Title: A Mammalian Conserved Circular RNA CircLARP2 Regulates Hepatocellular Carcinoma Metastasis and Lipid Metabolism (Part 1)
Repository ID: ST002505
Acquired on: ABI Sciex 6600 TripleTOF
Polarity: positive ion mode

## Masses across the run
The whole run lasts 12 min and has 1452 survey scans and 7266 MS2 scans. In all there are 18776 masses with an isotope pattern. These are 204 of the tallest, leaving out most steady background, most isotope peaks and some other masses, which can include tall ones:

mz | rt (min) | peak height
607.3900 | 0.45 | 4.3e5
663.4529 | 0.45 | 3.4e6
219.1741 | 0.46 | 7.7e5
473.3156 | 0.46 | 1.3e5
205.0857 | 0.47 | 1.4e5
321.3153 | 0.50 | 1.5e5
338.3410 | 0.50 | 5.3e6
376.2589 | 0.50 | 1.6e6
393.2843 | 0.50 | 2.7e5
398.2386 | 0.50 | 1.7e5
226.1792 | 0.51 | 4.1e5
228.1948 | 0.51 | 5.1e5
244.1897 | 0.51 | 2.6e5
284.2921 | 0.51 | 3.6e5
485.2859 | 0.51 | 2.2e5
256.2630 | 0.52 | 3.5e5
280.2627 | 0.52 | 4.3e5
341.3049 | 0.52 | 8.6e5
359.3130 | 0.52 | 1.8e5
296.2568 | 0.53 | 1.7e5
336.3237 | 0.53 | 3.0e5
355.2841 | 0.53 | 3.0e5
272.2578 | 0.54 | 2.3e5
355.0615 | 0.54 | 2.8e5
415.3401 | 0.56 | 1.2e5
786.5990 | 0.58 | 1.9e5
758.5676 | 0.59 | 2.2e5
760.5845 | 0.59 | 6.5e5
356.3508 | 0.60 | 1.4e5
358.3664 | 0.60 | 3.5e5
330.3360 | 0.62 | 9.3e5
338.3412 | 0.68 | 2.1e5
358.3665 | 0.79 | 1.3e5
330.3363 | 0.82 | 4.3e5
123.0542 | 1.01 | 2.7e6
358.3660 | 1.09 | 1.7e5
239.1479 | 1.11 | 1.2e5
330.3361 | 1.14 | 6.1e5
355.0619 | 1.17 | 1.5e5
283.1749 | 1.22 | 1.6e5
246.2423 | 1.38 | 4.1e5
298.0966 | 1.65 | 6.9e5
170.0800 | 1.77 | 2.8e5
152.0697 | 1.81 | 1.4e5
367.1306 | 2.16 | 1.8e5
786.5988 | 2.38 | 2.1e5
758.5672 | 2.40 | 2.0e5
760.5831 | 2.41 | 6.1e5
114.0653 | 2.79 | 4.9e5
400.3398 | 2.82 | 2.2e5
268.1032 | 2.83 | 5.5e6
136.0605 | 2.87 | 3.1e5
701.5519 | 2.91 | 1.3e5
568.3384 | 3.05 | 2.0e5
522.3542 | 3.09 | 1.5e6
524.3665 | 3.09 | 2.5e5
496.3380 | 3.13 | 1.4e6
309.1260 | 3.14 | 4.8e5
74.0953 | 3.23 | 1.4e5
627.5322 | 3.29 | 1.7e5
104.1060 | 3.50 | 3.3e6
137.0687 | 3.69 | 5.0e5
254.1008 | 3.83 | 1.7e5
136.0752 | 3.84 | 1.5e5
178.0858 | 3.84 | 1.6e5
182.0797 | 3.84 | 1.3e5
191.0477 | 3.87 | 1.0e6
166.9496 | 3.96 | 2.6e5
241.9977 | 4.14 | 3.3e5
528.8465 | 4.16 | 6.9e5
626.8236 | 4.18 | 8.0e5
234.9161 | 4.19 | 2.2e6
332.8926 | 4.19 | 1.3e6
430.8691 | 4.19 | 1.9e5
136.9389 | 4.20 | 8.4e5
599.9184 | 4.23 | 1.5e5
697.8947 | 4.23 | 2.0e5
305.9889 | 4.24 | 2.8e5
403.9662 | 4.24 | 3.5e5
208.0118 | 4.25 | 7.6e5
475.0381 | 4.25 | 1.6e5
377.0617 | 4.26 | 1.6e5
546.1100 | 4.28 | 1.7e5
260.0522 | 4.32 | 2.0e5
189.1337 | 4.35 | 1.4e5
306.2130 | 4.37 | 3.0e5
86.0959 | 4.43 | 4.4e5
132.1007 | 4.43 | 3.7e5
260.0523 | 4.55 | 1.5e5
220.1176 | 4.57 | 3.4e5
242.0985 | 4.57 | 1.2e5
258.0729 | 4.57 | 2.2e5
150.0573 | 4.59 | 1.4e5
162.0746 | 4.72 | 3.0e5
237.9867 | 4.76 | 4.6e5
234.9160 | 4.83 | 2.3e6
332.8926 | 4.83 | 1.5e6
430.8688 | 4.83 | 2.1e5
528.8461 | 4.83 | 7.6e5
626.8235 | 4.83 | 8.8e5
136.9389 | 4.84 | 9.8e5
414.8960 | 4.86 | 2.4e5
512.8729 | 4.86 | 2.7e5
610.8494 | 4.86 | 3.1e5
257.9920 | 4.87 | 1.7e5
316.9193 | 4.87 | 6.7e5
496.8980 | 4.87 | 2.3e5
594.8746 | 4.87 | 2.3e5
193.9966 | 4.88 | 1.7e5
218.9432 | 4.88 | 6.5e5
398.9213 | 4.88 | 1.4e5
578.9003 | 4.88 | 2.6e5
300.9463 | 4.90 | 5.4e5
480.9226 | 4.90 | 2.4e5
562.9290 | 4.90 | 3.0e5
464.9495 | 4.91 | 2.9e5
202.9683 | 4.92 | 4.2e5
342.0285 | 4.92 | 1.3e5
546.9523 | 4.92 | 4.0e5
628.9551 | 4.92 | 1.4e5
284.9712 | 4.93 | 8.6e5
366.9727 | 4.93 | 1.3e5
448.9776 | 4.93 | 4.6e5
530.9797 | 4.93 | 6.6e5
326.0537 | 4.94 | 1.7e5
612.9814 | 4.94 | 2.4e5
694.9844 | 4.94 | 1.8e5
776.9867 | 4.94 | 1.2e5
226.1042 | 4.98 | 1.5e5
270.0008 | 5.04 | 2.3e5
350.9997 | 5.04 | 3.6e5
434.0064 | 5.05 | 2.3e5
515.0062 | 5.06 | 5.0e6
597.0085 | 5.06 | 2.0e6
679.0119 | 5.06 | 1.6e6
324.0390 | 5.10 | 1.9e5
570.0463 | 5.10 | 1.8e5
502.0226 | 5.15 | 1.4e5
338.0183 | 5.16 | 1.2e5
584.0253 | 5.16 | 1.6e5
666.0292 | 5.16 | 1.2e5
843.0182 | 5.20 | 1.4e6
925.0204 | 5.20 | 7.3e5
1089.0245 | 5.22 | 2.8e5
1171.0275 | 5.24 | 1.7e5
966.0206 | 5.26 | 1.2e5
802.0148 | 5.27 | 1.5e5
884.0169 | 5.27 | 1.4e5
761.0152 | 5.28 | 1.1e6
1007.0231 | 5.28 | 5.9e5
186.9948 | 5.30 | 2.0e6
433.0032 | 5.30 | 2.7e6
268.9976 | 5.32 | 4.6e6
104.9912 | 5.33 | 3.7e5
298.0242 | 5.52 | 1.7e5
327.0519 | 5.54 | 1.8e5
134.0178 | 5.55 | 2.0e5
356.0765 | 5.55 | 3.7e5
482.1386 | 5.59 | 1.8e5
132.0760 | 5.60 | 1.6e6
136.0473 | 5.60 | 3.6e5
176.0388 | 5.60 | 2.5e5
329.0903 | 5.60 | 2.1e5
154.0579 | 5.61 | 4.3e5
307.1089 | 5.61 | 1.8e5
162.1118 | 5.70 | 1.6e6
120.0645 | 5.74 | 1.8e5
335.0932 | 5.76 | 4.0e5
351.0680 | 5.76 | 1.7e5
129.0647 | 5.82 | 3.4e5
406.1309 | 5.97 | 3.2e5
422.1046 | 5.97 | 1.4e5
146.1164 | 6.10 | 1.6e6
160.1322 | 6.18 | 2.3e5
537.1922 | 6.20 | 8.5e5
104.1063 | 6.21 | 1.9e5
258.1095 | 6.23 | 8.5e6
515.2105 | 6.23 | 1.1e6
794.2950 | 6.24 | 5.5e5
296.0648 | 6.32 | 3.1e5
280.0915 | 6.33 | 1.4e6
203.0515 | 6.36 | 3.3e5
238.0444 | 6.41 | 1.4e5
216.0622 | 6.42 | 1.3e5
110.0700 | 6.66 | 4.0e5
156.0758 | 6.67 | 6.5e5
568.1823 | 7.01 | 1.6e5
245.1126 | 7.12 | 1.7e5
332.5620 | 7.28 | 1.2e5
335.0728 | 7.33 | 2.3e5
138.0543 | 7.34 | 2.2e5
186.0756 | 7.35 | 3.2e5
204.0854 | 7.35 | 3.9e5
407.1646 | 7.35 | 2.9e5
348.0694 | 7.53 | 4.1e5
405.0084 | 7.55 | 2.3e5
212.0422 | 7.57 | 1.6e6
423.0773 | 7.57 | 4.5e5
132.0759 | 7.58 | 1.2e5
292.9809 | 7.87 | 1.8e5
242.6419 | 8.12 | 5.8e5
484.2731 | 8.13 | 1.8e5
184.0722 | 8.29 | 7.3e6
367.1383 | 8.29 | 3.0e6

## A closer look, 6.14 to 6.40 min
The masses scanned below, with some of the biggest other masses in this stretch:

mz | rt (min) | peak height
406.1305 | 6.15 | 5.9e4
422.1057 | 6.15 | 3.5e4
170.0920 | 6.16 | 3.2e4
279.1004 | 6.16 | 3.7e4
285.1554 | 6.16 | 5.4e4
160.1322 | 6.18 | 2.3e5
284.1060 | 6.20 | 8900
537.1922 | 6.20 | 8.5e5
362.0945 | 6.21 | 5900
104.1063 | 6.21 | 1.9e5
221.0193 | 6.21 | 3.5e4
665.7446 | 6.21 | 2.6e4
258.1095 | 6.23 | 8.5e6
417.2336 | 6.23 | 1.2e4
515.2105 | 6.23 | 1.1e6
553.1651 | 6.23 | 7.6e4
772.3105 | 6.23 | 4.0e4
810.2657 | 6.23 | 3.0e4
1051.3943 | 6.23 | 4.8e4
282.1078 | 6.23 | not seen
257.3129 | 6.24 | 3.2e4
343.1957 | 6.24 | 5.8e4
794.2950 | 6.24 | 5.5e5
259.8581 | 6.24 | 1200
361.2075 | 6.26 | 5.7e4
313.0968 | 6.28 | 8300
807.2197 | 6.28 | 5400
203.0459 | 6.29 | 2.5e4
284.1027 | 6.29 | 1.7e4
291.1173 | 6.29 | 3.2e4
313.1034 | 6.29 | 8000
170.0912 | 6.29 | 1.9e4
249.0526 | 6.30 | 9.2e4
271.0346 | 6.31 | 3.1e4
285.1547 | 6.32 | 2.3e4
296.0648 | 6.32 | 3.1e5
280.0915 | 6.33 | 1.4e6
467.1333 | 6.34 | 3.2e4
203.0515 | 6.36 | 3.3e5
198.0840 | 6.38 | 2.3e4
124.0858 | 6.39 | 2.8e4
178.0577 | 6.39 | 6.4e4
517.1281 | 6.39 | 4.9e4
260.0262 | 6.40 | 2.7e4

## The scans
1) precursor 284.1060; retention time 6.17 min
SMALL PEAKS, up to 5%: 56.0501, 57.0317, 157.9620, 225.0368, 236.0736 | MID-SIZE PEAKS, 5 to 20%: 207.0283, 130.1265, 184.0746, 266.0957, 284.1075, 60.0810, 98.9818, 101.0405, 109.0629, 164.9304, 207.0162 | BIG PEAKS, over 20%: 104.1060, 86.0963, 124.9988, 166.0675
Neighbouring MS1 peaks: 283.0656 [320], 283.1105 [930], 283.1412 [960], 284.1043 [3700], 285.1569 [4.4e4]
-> Mass differences fit H2O to 266.0957. Candidate ion formulas, none certain: C12H18N3O3S+, score 0.76. The first would be C12H17N3O3S as [M+H]+. Assuming C12H18N3O3S+: fragment formulas: 266.0957 C12H16N3O2S+, 166.0675 C9H12NS+, 124.9988 C4HN2O3+, 104.1060 C5H14NO+, 101.0405 C5H9S+, 86.0963 C5H12N+, 60.0810 C3H10N+, 56.0501 C3H6N+.

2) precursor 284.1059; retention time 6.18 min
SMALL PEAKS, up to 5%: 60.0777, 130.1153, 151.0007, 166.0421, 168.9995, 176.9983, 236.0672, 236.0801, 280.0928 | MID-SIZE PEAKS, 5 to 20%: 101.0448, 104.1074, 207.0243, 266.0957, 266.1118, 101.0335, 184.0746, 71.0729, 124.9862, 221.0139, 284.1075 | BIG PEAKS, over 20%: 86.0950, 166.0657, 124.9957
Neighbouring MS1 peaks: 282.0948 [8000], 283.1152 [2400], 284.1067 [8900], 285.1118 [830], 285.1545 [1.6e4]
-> Mass differences fit H2O to 266.0957. Low-mass fragments fit 104.1074 C5H14NO+, 101.0335 C3H5N2O2+, 86.0950 C5H12N+.

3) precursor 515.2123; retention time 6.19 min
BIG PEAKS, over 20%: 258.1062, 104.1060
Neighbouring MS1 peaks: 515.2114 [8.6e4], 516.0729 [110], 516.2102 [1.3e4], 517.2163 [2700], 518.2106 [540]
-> Composition C16H41N2O12P2+; not identified further. (p = 0.95). Class: Glycerophospholipids.
Fragment ions: m/z 104.1060 C5H14NO+

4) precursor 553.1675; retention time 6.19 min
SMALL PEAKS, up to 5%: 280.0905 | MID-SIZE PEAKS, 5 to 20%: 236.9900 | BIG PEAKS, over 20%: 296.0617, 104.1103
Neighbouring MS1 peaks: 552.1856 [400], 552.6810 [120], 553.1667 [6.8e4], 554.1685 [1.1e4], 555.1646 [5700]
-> Composition C16H40KN2O12P2+; not identified further. This ion alone may not settle the call.

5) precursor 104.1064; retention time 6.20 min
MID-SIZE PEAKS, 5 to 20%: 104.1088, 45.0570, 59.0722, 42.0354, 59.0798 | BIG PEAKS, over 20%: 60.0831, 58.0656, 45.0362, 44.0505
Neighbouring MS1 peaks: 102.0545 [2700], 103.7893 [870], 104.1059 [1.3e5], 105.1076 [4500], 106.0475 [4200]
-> Comes out with scan 3, whose fragments include this mass, so it may be a piece formed before the scan. From this scan alone: C5H14NO, seen as [M]+. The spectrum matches Choline, C[N+](C)(C)CCO (MSI level 2).
Fragment ions: m/z 58.0656 C3H8N+ dimethyliminium; m/z 44.0505 C2H6N+ (C3H8O lost)

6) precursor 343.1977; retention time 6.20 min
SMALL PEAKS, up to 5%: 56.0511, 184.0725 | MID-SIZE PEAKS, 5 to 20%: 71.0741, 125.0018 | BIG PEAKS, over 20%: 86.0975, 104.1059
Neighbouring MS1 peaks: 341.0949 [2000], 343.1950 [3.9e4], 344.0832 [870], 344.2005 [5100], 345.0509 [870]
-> Low-mass fragments fit 104.1059 C5H14NO+, 86.0975 C5H12N+.

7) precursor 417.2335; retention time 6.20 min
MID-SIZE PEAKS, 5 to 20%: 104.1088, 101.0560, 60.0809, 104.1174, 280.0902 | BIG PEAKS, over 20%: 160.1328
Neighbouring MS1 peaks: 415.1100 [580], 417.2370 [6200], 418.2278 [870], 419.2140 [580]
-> Low-mass fragments fit 104.1174 C4H14N3+, 60.0809 C3H10N+.

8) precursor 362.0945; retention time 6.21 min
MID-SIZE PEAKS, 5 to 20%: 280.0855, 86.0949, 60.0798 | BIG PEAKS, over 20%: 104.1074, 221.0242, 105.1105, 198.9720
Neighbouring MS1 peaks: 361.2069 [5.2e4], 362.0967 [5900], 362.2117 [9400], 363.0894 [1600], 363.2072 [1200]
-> Low-mass fragments fit 104.1074 C5H14NO+, 86.0949 C5H12N+, 60.0798 C3H10N+. The spectrum may be mixed.

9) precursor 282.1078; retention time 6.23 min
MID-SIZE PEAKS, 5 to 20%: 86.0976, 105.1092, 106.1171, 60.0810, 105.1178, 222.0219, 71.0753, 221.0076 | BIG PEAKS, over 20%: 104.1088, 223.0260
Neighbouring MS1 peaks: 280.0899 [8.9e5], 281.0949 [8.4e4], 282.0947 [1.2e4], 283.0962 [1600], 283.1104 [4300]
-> Low-mass fragments fit 86.0976 C5H12N+, 60.0810 C3H10N+.

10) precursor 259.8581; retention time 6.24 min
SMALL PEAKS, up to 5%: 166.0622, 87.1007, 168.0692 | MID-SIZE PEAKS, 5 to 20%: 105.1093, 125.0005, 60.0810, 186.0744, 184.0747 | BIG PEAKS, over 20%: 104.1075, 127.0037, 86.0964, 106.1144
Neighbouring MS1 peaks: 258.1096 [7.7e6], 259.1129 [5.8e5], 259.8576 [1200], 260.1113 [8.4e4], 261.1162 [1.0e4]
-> Unknown. The spectrum may be mixed.

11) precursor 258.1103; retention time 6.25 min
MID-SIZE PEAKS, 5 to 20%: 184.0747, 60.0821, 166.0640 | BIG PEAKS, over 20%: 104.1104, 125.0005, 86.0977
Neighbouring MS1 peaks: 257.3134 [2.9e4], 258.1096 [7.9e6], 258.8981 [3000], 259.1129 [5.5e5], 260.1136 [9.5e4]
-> C8H20NO6P, seen as [M+H]+. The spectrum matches Glycero-3-phosphocholine, C[N+](C)(C)CCOP(=O)([O-])OCC(O)CO (MSI level 2). Class: Glycerophospholipids.
Fragment ions: m/z 184.0747 C5H15NO4P+ (C3H6O2 lost); m/z 166.0640 C5H13NO3P+ (C3H8O3 lost); m/z 125.0005 C2H6O4P+; m/z 86.0977 C5H12N+; m/z 60.0821 C3H10N+

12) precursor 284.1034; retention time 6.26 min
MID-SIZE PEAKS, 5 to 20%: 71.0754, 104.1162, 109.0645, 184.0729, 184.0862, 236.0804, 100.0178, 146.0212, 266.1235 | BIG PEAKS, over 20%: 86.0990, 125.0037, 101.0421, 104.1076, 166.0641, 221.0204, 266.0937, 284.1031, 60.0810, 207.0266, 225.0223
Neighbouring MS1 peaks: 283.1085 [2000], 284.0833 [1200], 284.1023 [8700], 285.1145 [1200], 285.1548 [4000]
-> Mass differences fit H2O to 266.0937. Low-mass fragments fit 104.1076 C5H14NO+, 60.0810 C3H10N+.

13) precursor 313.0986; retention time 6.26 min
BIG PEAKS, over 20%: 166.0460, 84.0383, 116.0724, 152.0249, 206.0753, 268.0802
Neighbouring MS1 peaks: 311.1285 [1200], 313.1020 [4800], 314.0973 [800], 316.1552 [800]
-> Ion C11H18N2NaO7+, likely [M+Na]+ of C11H18N2O7; structure open. This ion alone may not settle the call. (p = 0.86).
Fragment ions: m/z 268.0802 C10H15NNaO6+ (CH3NO lost); m/z 166.0460 C6H9NNaO3+

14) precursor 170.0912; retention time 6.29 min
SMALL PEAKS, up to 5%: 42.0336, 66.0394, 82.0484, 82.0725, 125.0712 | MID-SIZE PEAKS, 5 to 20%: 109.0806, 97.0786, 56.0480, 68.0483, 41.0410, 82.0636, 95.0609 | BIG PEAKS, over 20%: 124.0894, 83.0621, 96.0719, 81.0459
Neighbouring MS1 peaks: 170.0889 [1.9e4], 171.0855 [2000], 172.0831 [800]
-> Composition C7H12N3O2+; not identified further. A better scan would help confirm this. Much of the strong signal is not assigned to this ion.

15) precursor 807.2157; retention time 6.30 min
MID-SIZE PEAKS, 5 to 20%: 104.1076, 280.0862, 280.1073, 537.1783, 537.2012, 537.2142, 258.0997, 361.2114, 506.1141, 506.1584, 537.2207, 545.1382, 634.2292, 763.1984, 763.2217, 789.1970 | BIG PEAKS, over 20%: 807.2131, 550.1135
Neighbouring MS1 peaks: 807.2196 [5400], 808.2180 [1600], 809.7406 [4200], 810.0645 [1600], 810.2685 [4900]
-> Mass differences fit CO2 to 763.2217. Low-mass fragments fit 104.1076 C5H14NO+.

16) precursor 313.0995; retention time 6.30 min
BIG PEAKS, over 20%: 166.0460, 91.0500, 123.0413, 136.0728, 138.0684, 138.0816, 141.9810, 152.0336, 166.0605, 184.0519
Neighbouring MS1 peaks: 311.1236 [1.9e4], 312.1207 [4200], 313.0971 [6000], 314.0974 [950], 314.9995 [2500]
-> Ion C11H18N2NaO7+, likely [M+Na]+ of C11H18N2O7; structure open. (p = 0.92). Class: Carboxylic acids and derivatives. This ion alone may not settle the call.
Fragment ions: m/z 166.0460 C6H9NNaO3+; m/z 152.0336 C7H6NO3+; m/z 136.0728 C6H11NNaO+; m/z 91.0500 C2H7N2O2+

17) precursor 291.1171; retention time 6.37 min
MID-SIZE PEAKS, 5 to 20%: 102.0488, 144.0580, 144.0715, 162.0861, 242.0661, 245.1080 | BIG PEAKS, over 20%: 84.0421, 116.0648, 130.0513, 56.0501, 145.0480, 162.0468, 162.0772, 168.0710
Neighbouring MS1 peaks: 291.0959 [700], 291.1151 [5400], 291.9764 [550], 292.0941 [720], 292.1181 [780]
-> Composition C11H19N2O7+; not identified further. A better scan would help confirm this.

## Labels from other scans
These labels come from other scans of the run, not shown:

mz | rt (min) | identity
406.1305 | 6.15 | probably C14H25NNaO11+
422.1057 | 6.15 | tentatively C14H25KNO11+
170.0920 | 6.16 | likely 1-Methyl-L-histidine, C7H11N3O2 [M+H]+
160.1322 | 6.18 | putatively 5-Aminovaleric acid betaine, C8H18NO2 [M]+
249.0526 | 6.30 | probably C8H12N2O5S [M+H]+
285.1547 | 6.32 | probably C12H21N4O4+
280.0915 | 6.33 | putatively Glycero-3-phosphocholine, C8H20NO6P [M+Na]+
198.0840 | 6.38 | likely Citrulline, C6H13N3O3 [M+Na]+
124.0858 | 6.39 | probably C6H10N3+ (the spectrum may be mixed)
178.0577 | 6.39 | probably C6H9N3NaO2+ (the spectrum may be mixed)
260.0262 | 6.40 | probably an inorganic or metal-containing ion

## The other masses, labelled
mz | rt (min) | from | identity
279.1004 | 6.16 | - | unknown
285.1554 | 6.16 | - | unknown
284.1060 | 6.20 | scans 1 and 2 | unknown
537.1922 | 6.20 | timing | probably [2M+Na]+ of the molecule that gives 258.1095 (putatively Glycero-3-phosphocholine)
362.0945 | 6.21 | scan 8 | unknown
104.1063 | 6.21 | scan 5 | putatively Choline, C5H14NO [M]+
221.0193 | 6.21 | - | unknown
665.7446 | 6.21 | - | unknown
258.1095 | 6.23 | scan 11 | putatively Glycero-3-phosphocholine, C8H20NO6P [M+H]+
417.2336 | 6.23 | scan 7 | unknown
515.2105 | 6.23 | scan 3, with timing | probably [2M+H]+ of the molecule that gives 258.1095 (putatively Glycero-3-phosphocholine)
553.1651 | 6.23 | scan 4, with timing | probably [2M+K]+ of the molecule that gives 258.1095 (putatively Glycero-3-phosphocholine)
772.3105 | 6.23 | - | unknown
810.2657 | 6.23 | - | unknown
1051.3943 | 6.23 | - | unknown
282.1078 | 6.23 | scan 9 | unknown
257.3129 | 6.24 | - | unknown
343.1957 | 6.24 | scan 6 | unknown
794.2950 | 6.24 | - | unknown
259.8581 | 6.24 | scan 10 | unknown
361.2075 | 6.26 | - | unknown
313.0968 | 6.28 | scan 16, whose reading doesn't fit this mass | unknown
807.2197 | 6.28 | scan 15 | unknown
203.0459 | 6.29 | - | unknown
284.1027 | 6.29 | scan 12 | unknown
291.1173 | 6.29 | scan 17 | probably C11H19N2O7+
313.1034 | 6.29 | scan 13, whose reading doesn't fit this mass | unknown
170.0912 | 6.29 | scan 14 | probably C7H12N3O2+ (the spectrum may be mixed)
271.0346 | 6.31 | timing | probably [M+Na]+ of the molecule that gives 249.0526 (C8H12N2O5S)
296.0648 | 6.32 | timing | probably [M+K]+ of the molecule that gives 280.0915 (putatively Glycero-3-phosphocholine)
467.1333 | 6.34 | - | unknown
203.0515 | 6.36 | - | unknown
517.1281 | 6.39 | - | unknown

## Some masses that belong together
- At 6.23 min, 4 masses probably come from one molecule, putatively Glycero-3-phosphocholine (C8H20NO6P): 258.1095 [M+H]+, 515.2105 [2M+H]+, 537.1922 [2M+Na]+ and 553.1651 [2M+K]+.
- At 6.30 min, 2 masses probably come from one molecule, C8H12N2O5S: 249.0526 [M+H]+ and 271.0346 [M+Na]+.
- At 6.33 min, 2 masses probably come from one molecule, putatively Glycero-3-phosphocholine (C8H20NO6P): 280.0915 [M+Na]+ and 296.0648 [M+K]+.